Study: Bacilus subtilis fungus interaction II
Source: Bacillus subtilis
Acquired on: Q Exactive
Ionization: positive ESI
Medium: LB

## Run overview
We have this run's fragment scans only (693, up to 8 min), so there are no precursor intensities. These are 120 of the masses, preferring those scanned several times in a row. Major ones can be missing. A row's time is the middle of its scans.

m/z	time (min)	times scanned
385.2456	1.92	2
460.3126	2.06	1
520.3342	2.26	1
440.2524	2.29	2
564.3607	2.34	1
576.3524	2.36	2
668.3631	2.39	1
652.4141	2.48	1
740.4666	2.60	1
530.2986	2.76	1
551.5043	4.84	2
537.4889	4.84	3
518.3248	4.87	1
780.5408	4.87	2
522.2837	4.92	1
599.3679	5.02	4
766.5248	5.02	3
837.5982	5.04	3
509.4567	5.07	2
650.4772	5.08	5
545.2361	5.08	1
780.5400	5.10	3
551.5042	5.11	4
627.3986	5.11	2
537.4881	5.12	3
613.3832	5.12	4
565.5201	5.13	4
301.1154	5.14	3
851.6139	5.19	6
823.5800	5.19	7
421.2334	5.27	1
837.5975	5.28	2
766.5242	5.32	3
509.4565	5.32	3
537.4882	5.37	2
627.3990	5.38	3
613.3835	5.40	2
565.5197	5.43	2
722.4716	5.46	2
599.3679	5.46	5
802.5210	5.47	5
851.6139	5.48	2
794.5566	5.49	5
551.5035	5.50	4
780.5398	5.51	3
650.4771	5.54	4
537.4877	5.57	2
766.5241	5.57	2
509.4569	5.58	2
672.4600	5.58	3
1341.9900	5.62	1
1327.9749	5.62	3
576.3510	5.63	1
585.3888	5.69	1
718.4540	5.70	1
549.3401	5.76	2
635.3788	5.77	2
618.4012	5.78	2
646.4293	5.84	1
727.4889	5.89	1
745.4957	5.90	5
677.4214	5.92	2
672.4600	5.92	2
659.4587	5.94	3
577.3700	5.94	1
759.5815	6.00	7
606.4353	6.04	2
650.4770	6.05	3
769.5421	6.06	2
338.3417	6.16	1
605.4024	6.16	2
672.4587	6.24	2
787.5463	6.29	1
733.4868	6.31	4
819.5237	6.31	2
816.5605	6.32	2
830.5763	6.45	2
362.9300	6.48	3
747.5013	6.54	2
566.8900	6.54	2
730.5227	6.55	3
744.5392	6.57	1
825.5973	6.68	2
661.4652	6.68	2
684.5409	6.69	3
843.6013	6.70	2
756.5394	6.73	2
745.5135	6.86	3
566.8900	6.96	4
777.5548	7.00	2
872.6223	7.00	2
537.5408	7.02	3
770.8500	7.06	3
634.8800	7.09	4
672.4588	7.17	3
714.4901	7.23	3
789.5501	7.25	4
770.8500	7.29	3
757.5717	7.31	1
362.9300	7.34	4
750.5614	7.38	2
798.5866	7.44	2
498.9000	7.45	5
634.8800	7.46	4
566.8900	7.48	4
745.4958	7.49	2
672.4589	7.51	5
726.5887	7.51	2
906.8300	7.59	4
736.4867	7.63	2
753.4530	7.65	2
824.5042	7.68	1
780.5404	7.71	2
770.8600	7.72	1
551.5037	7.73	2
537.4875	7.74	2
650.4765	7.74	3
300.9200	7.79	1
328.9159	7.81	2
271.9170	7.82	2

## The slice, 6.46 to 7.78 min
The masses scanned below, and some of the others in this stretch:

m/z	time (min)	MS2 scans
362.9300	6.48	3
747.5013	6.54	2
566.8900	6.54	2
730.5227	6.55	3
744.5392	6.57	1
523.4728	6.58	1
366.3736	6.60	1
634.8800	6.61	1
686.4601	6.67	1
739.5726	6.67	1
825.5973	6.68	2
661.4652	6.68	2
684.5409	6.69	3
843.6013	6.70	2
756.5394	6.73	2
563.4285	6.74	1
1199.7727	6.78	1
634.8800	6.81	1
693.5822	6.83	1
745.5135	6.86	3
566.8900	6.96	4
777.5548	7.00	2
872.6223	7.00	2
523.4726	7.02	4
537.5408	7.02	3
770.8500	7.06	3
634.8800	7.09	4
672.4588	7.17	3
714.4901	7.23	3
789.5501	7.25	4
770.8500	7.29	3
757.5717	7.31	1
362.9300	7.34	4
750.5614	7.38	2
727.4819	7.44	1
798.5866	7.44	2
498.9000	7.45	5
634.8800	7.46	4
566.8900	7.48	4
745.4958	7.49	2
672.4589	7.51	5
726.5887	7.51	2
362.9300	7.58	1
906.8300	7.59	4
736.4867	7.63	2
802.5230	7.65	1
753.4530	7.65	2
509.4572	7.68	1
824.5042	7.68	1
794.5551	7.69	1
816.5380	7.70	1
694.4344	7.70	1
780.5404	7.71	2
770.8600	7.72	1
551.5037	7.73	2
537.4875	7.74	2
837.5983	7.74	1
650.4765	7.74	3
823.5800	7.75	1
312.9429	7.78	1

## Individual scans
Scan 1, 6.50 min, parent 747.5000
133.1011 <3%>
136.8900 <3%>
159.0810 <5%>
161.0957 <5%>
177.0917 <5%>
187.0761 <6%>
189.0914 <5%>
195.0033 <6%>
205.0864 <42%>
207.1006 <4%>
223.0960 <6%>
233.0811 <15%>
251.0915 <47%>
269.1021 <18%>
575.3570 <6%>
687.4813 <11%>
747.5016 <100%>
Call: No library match. No confident formula. Losses from the precursor: C2H4O2 to 687.4813. By mass alone: 133.1011 C10H13+.

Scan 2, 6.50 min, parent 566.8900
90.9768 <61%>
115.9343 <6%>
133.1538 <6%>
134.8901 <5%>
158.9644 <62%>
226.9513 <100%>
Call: Likely salt cluster ion. (p = 0.80)

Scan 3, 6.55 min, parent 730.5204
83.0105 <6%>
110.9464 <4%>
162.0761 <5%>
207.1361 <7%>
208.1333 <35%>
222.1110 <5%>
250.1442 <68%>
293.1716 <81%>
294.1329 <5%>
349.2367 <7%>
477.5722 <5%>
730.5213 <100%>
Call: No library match. Formula candidates: C41H73NNaO8+, score 0.11.

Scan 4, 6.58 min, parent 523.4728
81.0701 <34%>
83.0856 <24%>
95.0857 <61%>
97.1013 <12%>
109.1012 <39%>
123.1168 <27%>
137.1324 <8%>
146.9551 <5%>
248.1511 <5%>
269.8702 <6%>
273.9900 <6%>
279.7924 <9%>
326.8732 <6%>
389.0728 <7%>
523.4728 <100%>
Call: Tentative composition C33H63O4+. (p = 0.66).
Fragment ions: m/z 81.0701 C6H9+; m/z 83.0856 C6H11+; m/z 95.0857 C7H11+; m/z 97.1013 C7H13+; m/z 109.1012 C8H13+; m/z 123.1168 C9H15+; m/z 137.1324 C10H17+; m/z 523.4728 C33H63O4+ precursor

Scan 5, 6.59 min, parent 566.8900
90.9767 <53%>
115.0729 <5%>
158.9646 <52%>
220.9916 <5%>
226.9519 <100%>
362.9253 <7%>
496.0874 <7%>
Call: Likely salt cluster ion. (p = 0.80)

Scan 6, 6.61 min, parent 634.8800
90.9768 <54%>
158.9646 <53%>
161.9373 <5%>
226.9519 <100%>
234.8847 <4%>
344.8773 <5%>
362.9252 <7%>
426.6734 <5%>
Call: Likely salt cluster ion. (p = 0.80)

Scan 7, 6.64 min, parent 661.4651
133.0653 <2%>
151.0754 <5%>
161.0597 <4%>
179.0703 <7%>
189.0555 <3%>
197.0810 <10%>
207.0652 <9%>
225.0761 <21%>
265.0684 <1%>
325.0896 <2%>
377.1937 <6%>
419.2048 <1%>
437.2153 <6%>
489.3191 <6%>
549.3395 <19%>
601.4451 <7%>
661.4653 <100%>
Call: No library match. Formula candidates: C37H66NaO8+, score 0.56. The first would be C37H66O8 as [M+Na]+. Assuming C37H66NaO8+: assigned ions: 549.3395 C29H50NaO8+, 489.3191 C27H46NaO6+, 437.2153 C21H34NaO8+, 419.2048 C21H32NaO7+, 377.1937 C19H30NaO6+, 325.0896 C13H18NaO8+, 265.0684 C11H14NaO6+, 225.0761 C11H13O5+, 207.0652 C11H11O4+, 197.0810 C10H13O4+, 189.0555 C11H9O3+, 179.0703 C10H11O3+, 161.0597 C10H9O2+, 151.0754 C9H11O2+, 133.0653 C9H9O+. Losses from the precursor: C2H4O2 to 601.4451.

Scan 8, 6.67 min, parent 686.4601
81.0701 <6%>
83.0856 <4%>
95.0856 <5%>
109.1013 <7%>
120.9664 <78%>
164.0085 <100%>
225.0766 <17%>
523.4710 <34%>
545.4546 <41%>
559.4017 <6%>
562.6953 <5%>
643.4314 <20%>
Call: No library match. No confident formula. By mass alone: 109.1013 C8H13+, 81.0701 C6H9+.

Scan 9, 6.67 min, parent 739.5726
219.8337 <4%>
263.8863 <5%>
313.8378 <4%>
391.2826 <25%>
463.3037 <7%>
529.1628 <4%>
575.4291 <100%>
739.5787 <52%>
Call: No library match. Formula candidates: C40H81N2NaO6P+, score 0.09.

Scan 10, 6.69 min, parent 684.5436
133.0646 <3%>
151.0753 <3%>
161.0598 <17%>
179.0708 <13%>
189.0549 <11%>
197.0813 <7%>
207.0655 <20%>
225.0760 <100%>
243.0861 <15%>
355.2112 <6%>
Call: Ion C39H74NO8+, likely [M+NH4]+ of C39H70O8; structure open. (p = 0.79).
Fragment ions: m/z 161.0598 C10H9O2+; m/z 179.0708 C10H11O3+; m/z 189.0549 C11H9O3+; m/z 197.0813 C10H13O4+; m/z 207.0655 C11H11O4+; m/z 225.0760 C11H13O5+; m/z 243.0861 C11H15O6+; m/z 355.2112 C19H31O6+

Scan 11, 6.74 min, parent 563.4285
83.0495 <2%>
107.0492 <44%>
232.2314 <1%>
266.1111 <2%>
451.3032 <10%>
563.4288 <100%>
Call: Tentative composition C32H60NaO6+. (p = 0.54).
Structure candidates for C32H60O6 [M+Na]+, most likely first: tris(2-ethylhexyl) pentane-1,3,5-tricarboxylate, CCCCC(CC)COC(=O)CCC(CCC(=O)OCC(CC)CCCC)C(=O)OCC(CC)CCCC (10%); trioctyl pentane-1,1,1-tricarboxylate, CCCCCCCCOC(=O)C(CCCC)(C(=O)OCCCCCCCC)C(=O)OCCCCCCCC (3%); not listed (87%)
Fragment ions: m/z 83.0495 C5H7O+; m/z 107.0492 C7H7O+; m/z 451.3032 C24H44NaO6+; m/z 563.4288 C32H60NaO6+ precursor

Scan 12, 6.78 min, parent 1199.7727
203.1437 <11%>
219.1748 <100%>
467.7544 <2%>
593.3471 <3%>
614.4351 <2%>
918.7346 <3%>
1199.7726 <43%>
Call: Tentatively Antioxidant 1010, CC(C)(C)c1cc(CCC(=O)OCC(COC(=O)CCc2cc(C(C)(C)C)c(O)c(C(C)(C)C)c2)(COC(=O)CCc2cc(C(C)(C)C)c(O)c(C(C)(C)C)c2)COC(=O)CCc2cc(C(C)(C)C)c(O)c(C(C)(C)C)c2)cc(C(C)(C)C)c1O (C73H108O12, [M+Na]+). (p = 0.62). Likely class: Carboxylic acids and derivatives.
Structure candidates for C73H108O12 [M+Na]+, most likely first: Antioxidant 1010, CC(C)(C)c1cc(CCC(=O)OCC(COC(=O)CCc2cc(C(C)(C)C)c(O)c(C(C)(C)C)c2)(COC(=O)CCc2cc(C(C)(C)C)c(O)c(C(C)(C)C)c2)COC(=O)CCc2cc(C(C)(C)C)c(O)c(C(C)(C)C)c2)cc(C(C)(C)C)c1O (62%); not listed (38%)
Fragment ions: m/z 203.1437 C14H19O+; m/z 219.1748 C15H23O+; m/z 1199.7726 C73H108NaO12+ precursor

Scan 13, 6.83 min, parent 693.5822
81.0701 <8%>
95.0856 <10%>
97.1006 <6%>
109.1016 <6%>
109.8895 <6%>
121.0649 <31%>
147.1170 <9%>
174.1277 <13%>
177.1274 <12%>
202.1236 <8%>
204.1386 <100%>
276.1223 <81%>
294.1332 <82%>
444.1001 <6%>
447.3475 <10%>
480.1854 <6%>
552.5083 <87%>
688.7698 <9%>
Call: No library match. No confident formula. By mass alone: 174.1277 C12H16N+, 147.1170 C11H15+, 109.1016 C8H13+, 97.1006 C7H13+, 95.0856 C7H11+, 81.0701 C6H9+.

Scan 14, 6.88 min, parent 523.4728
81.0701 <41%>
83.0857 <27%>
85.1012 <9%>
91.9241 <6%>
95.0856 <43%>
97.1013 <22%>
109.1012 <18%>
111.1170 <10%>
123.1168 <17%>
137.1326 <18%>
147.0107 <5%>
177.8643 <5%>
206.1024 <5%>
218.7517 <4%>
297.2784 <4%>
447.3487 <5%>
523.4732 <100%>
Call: Tentative composition C33H63O4+. (p = 0.66).
Fragment ions: m/z 81.0701 C6H9+; m/z 83.0857 C6H11+; m/z 85.1012 C6H13+; m/z 95.0856 C7H11+; m/z 97.1013 C7H13+; m/z 109.1012 C8H13+; m/z 111.1170 C8H15+; m/z 123.1168 C9H15+; m/z 137.1326 C10H17+; m/z 297.2784 C19H37O2+; m/z 523.4732 C33H63O4+ precursor

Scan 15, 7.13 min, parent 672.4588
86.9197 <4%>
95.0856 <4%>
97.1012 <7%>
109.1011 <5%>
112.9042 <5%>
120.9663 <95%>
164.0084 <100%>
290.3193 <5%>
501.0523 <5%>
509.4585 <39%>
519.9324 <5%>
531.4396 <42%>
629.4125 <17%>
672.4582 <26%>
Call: Lipid PE 29:0 (C34H68NO8P, [M+Na]+); chains and positions are not fixed. This scan alone may not settle the call. (p = 0.92).
Fragment ions: m/z 95.0856 C7H11+; m/z 97.1012 C7H13+; m/z 109.1011 C8H13+; m/z 164.0084 C2H8NNaO4P+; m/z 509.4585 C32H61O4+; m/z 531.4396 C32H60NaO4+; m/z 672.4582 C34H68NNaO8P+ precursor

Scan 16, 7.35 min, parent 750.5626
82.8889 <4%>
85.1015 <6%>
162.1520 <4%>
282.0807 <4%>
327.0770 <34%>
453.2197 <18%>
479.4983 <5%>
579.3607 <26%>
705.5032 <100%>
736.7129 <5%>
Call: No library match. No confident formula. Losses from the precursor: C2H7N to 705.5032. By mass alone: 85.1015 C6H13+.

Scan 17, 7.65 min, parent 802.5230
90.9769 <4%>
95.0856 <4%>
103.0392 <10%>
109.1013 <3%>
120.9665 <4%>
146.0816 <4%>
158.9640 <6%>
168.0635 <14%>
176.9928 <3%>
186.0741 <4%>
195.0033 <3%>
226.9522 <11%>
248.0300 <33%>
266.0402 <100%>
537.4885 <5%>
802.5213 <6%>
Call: Tentative composition C40H78NNaO11P+. (p = 0.67). Likely class: Glycerophospholipids.
Structure candidates for C40H78NO11P [M+Na]+, most likely first: CCCCCCCCCCCCCCCC(=O)OC(COC(=O)CCCCCCCCCCCCCC)COP(=O)(O)OCC(O)COC(=O)C(C)N (in silico) (16%); not listed (84%)
Fragment ions: m/z 103.0392 C4H7O3+; m/z 146.0816 C6H12NO3+; m/z 168.0635 C6H11NNaO3+; m/z 186.0741 C6H13NNaO4+; m/z 248.0300 C6H12NNaO6P+; m/z 266.0402 C6H14NNaO7P+; m/z 802.5213 C40H78NNaO11P+ precursor

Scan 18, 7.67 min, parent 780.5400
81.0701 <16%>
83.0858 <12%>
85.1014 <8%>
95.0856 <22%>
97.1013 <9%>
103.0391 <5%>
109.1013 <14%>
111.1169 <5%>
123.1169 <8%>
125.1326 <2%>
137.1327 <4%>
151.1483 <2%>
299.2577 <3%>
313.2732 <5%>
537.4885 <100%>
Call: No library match. No confident formula. By mass alone: 123.1169 C9H15+, 109.1013 C8H13+, 97.1013 C7H13+, 95.0856 C7H11+, 85.1014 C6H13+, 83.0858 C6H11+, 81.0701 C6H9+.

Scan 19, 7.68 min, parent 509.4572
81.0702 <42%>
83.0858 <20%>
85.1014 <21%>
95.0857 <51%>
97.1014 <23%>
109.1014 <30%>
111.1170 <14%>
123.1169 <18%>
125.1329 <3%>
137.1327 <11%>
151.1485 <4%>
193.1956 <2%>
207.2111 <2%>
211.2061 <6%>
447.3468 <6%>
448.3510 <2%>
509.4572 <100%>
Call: Tentative composition C32H61O4+. May be an in-source fragment. (p = 0.81).
Fragment ions: m/z 81.0702 C6H9+; m/z 83.0858 C6H11+; m/z 85.1014 C6H13+; m/z 95.0857 C7H11+; m/z 97.1014 C7H13+; m/z 109.1014 C8H13+; m/z 111.1170 C8H15+; m/z 123.1169 C9H15+; m/z 125.1329 C9H17+; m/z 137.1327 C10H17+; m/z 151.1485 C11H19+; m/z 211.2061 C14H27O+; m/z 509.4572 C32H61O4+ precursor

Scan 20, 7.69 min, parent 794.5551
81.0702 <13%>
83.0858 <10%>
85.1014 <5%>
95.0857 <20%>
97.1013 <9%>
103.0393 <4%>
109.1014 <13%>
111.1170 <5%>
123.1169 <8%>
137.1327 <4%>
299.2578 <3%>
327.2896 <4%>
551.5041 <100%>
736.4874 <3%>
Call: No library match. No confident formula. By mass alone: 123.1169 C9H15+, 109.1014 C8H13+, 97.1013 C7H13+, 95.0857 C7H11+, 83.0858 C6H11+, 81.0702 C6H9+.

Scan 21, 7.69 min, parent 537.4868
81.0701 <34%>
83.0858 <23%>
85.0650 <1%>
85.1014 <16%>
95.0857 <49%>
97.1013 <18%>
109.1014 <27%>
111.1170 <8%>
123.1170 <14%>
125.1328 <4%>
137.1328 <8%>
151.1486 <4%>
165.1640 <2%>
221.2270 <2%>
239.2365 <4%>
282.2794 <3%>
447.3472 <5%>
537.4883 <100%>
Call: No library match. Formula candidates: C34H65O4+, score 0.50. Assuming C34H65O4+: fragments: 239.2365 C16H31O+, 151.1486 C11H19+, 137.1328 C10H17+, 125.1328 C9H17+, 123.1170 C9H15+, 111.1170 C8H15+, 109.1014 C8H13+, 97.1013 C7H13+, 95.0857 C7H11+, 85.1014 C6H13+, 83.0858 C6H11+, 81.0701 C6H9+.

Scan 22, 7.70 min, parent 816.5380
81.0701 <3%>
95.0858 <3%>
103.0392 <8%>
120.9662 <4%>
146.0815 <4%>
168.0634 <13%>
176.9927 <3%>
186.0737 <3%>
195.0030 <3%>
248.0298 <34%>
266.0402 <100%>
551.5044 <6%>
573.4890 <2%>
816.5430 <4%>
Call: Tentative composition C41H80NNaO11P+. (p = 0.52).
Structure candidates for C41H80NO11P [M+Na]+, most likely first: CCCCCCCCCCCCCCCC(=O)OCC(COP(=O)(O)OCCNC(=O)OCCOC)OC(=O)CCCCCCCCCCCCCCC (29%); not listed (71%)
Fragment ions: m/z 103.0392 C4H7O3+; m/z 168.0634 C6H11NNaO3+; m/z 248.0298 C6H12NNaO6P+; m/z 266.0402 C6H14NNaO7P+; m/z 816.5430 C41H80NNaO11P+ precursor

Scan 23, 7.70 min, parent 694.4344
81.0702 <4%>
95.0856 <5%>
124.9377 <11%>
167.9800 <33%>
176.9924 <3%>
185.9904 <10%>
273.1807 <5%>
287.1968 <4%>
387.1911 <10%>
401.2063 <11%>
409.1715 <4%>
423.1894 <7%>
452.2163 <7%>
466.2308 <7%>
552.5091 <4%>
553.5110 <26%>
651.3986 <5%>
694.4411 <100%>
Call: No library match. No confident formula. By mass alone: 95.0856 C7H11+, 81.0702 C6H9+.

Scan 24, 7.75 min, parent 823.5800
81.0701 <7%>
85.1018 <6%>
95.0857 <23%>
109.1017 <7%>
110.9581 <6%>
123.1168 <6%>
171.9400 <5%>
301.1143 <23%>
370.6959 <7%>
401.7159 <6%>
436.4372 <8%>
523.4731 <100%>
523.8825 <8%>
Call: Tentatively CCCCCCCCCCCCCCC(=O)OCC(COP(=O)(O)OCC(O)COC(=O)C(N)CCCCN)OC(=O)CCCCCCCCCCCCCC or a related isomer (C42H83N2O11P, [M+H]+). (p = 0.51). Likely class: Glycerophospholipids.
Structure candidates for C42H83N2O11P [M+H]+, most likely first: CCCCCCCCCCCCCCC(=O)OCC(COP(=O)(O)OCC(O)COC(=O)C(N)CCCCN)OC(=O)CCCCCCCCCCCCCC (32%); CC(C)CCCCCCCCCCCC(=O)OCC(COP(=O)(O)OCC(O)COC(=O)C(N)CCCCN)OC(=O)CCCCCCCCCCCC(C)C (in silico) (6%); not listed (62%)
Fragment ions: m/z 81.0701 C6H9+; m/z 85.1018 C6H13+; m/z 95.0857 C7H11+; m/z 109.1017 C8H13+; m/z 123.1168 C9H15+

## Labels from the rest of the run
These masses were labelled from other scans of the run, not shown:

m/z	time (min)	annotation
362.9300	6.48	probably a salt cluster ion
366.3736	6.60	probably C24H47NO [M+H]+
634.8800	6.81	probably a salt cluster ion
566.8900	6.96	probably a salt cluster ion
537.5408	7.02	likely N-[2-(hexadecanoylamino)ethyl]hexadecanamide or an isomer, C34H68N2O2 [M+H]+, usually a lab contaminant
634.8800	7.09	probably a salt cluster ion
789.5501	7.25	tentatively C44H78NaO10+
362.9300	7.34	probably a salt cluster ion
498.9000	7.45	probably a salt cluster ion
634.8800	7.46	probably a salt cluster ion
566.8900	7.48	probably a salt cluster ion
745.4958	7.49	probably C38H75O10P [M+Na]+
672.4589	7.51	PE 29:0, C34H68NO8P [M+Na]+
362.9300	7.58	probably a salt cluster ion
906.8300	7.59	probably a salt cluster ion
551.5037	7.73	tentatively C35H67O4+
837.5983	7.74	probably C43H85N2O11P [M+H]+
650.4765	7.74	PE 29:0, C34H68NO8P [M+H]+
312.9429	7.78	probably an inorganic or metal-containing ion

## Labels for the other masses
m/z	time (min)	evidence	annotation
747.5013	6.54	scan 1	unlabelled
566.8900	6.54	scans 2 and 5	probably a salt cluster ion
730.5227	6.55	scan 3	unlabelled
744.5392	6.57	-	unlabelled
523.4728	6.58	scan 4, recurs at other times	tentatively C33H63O4+ (perhaps background, or a peak's tail)
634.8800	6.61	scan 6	probably a salt cluster ion
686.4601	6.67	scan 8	unlabelled
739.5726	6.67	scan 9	unlabelled
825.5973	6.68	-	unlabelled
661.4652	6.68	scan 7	unlabelled
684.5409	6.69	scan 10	probably C39H70O8 [M+NH4]+
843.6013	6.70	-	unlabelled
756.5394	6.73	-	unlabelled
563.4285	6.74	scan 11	tentatively C32H60NaO6+
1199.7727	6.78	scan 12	tentatively Antioxidant 1010, C73H108O12 [M+Na]+, usually a lab contaminant
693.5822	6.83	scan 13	unlabelled
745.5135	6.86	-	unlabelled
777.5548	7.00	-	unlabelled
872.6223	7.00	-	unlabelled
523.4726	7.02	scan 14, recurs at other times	tentatively C33H63O4+ (perhaps background, or a peak's tail)
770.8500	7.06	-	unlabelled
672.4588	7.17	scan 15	likely PE 29:0, C34H68NO8P [M+Na]+
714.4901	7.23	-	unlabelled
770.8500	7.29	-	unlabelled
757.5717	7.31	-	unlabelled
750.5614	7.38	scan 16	unlabelled
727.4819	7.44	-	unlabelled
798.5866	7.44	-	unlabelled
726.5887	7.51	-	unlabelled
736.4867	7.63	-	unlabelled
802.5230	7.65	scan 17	tentatively C40H78NNaO11P+
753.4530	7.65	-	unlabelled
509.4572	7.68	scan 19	tentatively C32H61O4+
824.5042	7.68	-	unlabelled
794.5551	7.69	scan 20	unlabelled
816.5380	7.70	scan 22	tentatively C41H80NNaO11P+
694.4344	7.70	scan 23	unlabelled
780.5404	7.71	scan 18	unlabelled
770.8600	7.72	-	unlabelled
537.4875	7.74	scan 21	unlabelled
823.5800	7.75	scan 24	tentatively CCCCCCCCCCCCCCC(=O)OCC(COP(=O)(O)OCC(O)COC(=O)C(N)CCCCN)OC(=O)CCCCCCCCCCCCCC or an isomer, C42H83N2O11P [M+H]+